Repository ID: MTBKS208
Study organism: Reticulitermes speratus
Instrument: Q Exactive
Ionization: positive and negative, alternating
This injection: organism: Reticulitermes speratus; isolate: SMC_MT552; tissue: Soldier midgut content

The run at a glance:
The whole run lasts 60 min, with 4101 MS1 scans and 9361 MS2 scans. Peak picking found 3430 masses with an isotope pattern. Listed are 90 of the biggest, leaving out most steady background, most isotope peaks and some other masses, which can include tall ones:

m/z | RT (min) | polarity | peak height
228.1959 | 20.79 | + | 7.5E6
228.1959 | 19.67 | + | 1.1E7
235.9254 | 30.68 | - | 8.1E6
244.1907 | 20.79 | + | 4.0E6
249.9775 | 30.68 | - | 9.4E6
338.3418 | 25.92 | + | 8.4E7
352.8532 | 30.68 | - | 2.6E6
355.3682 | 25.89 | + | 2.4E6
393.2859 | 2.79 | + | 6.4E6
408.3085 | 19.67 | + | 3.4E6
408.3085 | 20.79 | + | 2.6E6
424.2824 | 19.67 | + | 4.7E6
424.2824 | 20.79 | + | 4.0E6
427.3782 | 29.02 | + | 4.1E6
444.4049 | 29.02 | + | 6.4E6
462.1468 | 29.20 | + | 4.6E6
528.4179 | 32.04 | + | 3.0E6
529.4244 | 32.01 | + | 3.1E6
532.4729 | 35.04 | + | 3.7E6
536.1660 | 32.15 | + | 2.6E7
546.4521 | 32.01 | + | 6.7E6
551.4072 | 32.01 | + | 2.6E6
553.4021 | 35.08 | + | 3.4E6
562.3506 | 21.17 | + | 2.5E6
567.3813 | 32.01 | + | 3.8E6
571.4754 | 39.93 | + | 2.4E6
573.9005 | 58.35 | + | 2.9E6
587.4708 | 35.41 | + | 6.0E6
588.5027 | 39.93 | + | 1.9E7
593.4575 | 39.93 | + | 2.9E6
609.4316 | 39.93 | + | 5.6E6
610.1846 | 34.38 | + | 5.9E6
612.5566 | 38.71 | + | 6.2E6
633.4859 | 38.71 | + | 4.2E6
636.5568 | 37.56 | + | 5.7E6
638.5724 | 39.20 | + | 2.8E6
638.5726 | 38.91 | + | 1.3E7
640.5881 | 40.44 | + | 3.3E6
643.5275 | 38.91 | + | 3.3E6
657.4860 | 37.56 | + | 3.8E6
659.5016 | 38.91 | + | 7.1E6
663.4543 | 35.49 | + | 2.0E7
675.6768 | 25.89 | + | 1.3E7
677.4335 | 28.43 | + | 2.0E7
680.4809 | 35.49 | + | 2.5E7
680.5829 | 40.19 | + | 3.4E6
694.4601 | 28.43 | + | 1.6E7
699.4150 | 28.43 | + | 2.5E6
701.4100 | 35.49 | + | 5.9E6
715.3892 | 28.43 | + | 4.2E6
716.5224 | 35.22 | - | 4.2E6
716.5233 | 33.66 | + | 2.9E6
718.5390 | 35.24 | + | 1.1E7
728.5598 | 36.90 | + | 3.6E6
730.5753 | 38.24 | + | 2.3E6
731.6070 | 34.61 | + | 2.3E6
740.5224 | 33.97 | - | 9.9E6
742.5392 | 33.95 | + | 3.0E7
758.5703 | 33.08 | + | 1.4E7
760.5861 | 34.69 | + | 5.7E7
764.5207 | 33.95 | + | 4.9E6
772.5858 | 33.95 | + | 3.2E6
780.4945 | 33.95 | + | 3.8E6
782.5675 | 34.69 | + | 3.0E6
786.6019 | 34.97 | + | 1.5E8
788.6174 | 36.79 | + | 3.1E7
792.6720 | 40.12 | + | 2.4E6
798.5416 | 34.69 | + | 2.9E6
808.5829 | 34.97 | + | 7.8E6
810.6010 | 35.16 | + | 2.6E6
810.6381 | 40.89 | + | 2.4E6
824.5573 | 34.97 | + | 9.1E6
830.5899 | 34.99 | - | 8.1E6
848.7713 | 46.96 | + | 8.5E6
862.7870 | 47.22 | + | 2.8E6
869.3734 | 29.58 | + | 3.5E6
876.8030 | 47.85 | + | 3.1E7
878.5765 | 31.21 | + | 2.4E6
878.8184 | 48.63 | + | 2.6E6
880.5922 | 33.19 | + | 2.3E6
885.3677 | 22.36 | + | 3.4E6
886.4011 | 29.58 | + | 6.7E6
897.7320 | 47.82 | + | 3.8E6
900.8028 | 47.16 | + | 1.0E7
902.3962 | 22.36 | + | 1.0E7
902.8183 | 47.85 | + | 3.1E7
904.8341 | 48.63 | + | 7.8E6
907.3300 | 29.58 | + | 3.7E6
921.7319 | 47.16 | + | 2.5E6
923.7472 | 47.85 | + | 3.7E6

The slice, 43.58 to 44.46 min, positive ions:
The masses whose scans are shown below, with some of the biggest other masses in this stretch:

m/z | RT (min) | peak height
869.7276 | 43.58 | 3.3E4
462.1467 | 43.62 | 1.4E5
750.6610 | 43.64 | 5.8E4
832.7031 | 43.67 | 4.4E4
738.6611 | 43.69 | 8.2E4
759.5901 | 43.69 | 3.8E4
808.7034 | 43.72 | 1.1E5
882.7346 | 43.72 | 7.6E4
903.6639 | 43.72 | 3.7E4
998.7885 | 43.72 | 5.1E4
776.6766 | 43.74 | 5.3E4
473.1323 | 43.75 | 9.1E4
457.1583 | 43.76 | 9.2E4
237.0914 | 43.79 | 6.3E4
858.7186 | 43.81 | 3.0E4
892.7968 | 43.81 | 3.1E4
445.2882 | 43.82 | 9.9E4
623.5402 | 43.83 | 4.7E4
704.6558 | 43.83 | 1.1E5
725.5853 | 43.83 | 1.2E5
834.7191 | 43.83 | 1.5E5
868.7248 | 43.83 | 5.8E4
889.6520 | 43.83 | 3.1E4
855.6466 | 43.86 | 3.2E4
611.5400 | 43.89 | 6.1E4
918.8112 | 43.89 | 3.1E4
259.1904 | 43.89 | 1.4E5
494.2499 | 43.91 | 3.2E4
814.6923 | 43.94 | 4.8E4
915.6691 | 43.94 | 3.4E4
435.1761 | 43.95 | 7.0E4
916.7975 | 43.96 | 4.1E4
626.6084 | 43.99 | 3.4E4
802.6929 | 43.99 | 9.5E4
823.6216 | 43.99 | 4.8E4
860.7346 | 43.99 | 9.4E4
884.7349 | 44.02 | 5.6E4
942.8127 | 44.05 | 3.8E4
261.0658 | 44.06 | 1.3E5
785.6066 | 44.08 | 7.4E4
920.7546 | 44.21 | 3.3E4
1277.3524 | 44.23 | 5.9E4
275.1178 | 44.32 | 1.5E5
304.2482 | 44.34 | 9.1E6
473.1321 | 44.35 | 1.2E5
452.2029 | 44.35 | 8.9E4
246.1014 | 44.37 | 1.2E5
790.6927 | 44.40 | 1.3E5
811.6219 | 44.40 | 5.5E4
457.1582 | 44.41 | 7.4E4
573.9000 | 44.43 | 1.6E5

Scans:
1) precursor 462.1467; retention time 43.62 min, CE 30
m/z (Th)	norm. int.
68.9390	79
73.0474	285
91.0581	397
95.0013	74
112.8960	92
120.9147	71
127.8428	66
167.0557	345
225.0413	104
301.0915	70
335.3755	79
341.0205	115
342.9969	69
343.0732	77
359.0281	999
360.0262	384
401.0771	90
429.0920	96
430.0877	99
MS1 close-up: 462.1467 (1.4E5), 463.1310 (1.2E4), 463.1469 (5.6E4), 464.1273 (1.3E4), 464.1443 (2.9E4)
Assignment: Reads as siloxane background ion. (p = 0.95)

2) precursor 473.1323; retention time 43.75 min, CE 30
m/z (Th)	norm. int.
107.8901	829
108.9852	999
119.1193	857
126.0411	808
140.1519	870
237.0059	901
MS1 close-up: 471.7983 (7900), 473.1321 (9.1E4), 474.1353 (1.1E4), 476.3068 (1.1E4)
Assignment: Ion formula probably C21H26KN2O8+. Another ion of the same compound would help confirm this. Some main peaks are unassigned, so the spectrum may be mixed.

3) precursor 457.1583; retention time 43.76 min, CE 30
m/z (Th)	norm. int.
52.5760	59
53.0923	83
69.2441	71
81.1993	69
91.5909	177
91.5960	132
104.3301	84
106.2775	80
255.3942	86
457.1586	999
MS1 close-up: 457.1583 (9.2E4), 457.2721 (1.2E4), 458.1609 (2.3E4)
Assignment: Ion formula probably C21H26N2NaO8+. Another ion of the same compound would help confirm this.

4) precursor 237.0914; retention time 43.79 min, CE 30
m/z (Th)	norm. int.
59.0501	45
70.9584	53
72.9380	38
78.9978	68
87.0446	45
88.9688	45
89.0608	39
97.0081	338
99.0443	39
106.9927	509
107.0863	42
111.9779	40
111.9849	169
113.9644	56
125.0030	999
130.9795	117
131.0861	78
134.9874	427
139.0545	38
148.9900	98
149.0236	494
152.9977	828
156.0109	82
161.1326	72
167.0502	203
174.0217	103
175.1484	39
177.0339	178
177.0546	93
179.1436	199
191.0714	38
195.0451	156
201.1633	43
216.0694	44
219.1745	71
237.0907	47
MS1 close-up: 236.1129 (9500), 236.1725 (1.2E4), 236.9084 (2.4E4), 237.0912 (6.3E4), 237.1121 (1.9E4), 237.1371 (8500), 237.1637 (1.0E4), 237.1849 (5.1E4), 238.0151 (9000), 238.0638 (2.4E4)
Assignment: No confident formula. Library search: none. The spectrum may be mixed.

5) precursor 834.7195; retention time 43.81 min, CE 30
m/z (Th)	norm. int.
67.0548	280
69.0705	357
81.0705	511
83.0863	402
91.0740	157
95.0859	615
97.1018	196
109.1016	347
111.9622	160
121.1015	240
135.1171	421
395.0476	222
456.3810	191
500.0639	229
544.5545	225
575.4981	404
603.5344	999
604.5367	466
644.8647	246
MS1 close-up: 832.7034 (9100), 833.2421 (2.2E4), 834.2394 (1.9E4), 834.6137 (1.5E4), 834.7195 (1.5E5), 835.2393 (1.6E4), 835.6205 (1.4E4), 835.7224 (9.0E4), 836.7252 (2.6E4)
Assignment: No confident formula. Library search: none.

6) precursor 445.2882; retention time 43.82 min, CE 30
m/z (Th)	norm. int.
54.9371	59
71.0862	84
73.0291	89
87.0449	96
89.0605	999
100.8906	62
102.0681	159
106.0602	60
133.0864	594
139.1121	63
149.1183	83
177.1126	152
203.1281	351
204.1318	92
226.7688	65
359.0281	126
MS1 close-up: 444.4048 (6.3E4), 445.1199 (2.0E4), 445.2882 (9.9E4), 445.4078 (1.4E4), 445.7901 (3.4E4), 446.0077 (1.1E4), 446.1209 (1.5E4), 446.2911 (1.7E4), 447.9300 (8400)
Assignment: No confident formula. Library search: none.

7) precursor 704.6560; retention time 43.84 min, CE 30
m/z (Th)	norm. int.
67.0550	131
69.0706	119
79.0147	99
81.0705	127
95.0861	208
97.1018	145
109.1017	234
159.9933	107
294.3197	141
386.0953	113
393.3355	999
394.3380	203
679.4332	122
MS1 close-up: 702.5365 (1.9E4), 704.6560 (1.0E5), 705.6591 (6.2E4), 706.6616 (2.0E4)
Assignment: No confident formula. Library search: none.

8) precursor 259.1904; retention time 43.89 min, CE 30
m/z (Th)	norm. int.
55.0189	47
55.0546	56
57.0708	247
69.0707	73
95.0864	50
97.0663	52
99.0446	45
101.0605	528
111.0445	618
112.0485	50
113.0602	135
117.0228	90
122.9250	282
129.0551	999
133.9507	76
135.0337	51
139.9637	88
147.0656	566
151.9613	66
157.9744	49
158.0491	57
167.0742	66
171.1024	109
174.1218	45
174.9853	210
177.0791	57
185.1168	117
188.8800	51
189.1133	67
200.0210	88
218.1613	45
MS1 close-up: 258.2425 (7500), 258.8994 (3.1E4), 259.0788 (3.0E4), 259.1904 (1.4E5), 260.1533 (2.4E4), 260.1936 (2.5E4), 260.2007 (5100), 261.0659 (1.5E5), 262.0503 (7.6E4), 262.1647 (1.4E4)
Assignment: [M+H]+ of C14H26O4; best candidate, uncertain: dibutyladipate, CCCCOC(=O)CCCCC(=O)OCCCC. (p = 0.54).
Annotated peaks: m/z 189.1133 C9H17O4+ (loss of C5H10); m/z 171.1024 C9H15O3+ (loss of C5H12O); m/z 147.0656 C6H11O4+; m/z 129.0551 C6H9O3+; m/z 113.0602 C6H9O2+; m/z 111.0445 C6H7O2+; m/z 101.0605 C5H9O2+; m/z 99.0446 C5H7O2+; m/z 95.0864 C7H11+; m/z 69.0707 C5H9+; m/z 57.0708 C4H9+; m/z 55.0546 C4H7+; m/z 55.0189 C3H3O+
Possible structures for C14H26O4 [M+H]+ (probability): dibutyladipate, CCCCOC(=O)CCCCC(=O)OCCCC (0.54); Diisobutyl adipate, CC(C)COC(=O)CCCCC(=O)OCC(C)C (0.19); none of these (0.27)

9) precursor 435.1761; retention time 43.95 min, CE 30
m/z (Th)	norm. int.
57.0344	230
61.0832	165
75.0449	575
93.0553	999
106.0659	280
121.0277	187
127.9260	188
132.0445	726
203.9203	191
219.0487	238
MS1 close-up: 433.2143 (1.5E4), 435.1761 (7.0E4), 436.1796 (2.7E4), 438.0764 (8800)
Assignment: Ion formula probably C21H27N2O8+. (p = 0.63).
Annotated peaks: m/z 132.0445 C8H6NO+; m/z 106.0659 C7H8N+; m/z 93.0553 C3H9O3+; m/z 75.0449 C3H7O2+; m/z 57.0344 C3H5O+
Possible structures for C21H26N2O8 [M+H]+ (probability): O=C(Nc1ccc(Cc2ccc(NC(=O)OCC(O)CO)cc2)cc1)OCC(O)CO (in silico) (0.18); none of these (0.82)

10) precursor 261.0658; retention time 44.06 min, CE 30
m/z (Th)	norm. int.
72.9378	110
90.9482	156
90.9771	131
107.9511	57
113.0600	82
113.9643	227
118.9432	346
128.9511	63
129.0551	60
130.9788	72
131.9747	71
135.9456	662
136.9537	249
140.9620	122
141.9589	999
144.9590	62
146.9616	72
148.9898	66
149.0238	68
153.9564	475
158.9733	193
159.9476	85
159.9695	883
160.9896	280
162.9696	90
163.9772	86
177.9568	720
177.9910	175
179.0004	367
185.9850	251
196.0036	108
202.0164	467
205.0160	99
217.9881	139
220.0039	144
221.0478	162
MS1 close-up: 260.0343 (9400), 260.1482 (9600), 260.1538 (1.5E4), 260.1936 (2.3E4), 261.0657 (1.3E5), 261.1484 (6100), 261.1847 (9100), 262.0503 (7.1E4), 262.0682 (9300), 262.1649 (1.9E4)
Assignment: Likely iron adduct ion: FeC9H19NO4+. (p = 0.83)

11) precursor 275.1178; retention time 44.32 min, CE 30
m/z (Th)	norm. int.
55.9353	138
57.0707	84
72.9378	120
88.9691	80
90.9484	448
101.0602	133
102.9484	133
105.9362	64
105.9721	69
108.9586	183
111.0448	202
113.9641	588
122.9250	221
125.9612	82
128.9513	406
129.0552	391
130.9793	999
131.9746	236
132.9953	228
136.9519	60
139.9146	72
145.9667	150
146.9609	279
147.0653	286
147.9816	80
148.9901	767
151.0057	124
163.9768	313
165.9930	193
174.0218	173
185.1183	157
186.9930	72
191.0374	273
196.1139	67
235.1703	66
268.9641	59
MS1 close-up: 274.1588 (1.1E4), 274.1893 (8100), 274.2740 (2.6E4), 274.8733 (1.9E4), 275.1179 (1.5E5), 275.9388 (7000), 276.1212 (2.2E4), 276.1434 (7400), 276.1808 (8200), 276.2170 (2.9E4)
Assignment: Likely iron adduct ion: FeC11H25NO3+. (p = 0.91)

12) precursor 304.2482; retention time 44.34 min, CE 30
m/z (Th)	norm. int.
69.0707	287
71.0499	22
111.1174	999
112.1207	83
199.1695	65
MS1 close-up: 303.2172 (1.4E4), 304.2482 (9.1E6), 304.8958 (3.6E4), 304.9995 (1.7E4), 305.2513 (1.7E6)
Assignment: Likely 2,2,4-Trimethyl-1,3-pentadienol diisobutyrate, CC(C)C(=O)OCC(C)(C)C(OC(=O)C(C)C)C(C)C (C16H30O4, [M+NH4]+). (p = 0.87).
Annotated peaks: m/z 199.1695 C12H23O2+; m/z 111.1174 C8H15+; m/z 69.0707 C5H9+
Possible structures for C16H30O4 [M+NH4]+ (probability): 2,2,4-Trimethyl-1,3-pentadienol diisobutyrate, CC(C)C(=O)OCC(C)(C)C(OC(=O)C(C)C)C(C)C (0.87); (3-butanoyloxy-2,2,4-trimethylpentyl) butanoate, CCCC(=O)OCC(C)(C)C(OC(=O)CCC)C(C)C (0.04); none of these (0.09)

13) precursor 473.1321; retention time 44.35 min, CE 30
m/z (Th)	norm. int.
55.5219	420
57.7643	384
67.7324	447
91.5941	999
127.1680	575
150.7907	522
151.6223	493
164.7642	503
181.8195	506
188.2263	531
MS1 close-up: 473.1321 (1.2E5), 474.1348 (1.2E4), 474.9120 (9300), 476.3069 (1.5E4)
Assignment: Ion formula C21H26KN2O8+; adduct and structure open. Another ion of the same compound would help confirm this. Some main peaks are unassigned, so the spectrum may be mixed.

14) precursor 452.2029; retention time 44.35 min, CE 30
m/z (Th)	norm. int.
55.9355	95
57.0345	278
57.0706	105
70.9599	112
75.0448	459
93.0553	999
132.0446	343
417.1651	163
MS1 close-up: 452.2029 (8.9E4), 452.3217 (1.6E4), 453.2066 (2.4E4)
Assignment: Likely formula C21H26N2O8 ([M+NH4]+, ion C21H30N3O8+). (p = 0.92).
Annotated peaks: m/z 132.0446 C8H6NO+; m/z 93.0553 C3H9O3+; m/z 75.0448 C3H7O2+; m/z 57.0706 C4H9+; m/z 57.0345 C3H5O+
Possible structures for C21H26N2O8 [M+NH4]+ (probability): O=C(Nc1ccc(Cc2ccc(NC(=O)OCC(O)CO)cc2)cc1)OCC(O)CO (in silico) (0.21); O=C(Nc1ccc(Cc2ccc(NC(=O)OC(CO)CO)cc2)cc1)OC(CO)CO (0.06); none of these (0.73)

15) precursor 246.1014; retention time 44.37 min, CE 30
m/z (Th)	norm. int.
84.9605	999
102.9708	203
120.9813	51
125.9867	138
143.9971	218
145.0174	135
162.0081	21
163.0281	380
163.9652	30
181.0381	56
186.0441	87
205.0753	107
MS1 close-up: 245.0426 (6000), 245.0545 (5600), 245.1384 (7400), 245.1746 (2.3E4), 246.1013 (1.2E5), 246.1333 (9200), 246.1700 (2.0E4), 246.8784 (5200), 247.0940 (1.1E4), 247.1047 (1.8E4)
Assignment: Likely calcium adduct ion: CaC9H20NO4+. (p = 0.85)

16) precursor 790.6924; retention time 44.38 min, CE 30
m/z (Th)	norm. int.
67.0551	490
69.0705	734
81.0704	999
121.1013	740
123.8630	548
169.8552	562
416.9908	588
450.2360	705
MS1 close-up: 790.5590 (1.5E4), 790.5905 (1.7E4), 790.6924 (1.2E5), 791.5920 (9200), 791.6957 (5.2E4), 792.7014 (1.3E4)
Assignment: Ion formula probably C49H92NO6+.
Annotated peaks: m/z 121.1013 C9H13+; m/z 81.0704 C6H9+; m/z 69.0705 C5H9+; m/z 67.0551 C5H7+

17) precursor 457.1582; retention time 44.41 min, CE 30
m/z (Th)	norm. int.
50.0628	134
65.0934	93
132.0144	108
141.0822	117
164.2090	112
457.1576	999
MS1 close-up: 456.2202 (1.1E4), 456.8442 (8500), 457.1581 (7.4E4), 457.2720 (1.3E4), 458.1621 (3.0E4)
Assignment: Ion formula C21H26N2NaO8+; adduct and structure open. Another ion of the same compound would help confirm this.

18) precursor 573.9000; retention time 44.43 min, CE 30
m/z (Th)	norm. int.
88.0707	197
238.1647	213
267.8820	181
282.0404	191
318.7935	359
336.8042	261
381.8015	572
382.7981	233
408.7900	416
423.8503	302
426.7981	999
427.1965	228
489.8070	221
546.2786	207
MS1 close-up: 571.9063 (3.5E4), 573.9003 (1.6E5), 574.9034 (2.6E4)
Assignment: Reads as inorganic or metal-containing ion. (p = 0.80)

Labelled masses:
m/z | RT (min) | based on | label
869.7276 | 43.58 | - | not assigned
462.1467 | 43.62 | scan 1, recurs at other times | probably a siloxane background ion (perhaps background, or a peak's tail)
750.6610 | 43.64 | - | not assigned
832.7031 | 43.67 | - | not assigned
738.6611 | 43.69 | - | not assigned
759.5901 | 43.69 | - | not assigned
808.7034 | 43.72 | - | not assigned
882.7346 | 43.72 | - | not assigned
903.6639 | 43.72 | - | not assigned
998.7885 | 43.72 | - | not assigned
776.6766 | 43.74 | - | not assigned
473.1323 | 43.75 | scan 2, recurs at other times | tentatively C21H26KN2O8+ (the spectrum may be mixed) (perhaps background, or a peak's tail)
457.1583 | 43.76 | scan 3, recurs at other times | tentatively C21H26N2NaO8+ (perhaps background, or a peak's tail)
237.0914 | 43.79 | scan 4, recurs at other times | not assigned (perhaps background, or a peak's tail)
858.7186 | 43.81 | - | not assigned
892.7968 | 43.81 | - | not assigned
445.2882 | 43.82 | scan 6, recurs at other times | not assigned (perhaps background, or a peak's tail)
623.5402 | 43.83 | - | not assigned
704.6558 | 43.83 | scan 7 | not assigned
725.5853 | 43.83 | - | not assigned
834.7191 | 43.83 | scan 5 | not assigned
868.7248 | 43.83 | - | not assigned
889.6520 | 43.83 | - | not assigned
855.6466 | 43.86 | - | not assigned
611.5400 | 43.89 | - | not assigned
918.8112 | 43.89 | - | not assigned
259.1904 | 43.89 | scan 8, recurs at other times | tentatively dibutyladipate, C14H26O4 [M+H]+, usually a lab contaminant (perhaps background, or a peak's tail)
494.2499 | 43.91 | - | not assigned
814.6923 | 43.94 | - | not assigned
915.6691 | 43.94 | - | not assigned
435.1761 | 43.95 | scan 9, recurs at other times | tentatively C21H27N2O8+ (perhaps background, or a peak's tail)
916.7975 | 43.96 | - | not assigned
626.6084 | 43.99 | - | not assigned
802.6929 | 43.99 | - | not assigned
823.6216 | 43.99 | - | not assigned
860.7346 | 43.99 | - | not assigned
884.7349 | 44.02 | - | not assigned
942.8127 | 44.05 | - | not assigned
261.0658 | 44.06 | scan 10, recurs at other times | probably an iron adduct ion (perhaps background, or a peak's tail)
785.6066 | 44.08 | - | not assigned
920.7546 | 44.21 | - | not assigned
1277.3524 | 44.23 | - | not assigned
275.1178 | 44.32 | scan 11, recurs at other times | probably an iron adduct ion (perhaps background, or a peak's tail)
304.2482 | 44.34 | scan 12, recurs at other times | likely 2,2,4-Trimethyl-1,3-pentadienol diisobutyrate, C16H30O4 [M+NH4]+, usually a lab contaminant (perhaps background, or a peak's tail)
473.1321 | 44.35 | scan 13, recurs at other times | probably C21H26KN2O8+ (the spectrum may be mixed) (perhaps background, or a peak's tail)
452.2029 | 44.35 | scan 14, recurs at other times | probably C21H26N2O8 [M+NH4]+ (perhaps background, or a peak's tail)
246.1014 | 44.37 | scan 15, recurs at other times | probably a calcium adduct ion (perhaps background, or a peak's tail)
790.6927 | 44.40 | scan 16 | tentatively C49H92NO6+
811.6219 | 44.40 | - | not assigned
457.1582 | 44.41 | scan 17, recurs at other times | probably C21H26N2NaO8+ (perhaps background, or a peak's tail)
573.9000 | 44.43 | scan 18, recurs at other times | probably an inorganic or metal-containing ion (perhaps background, or a peak's tail)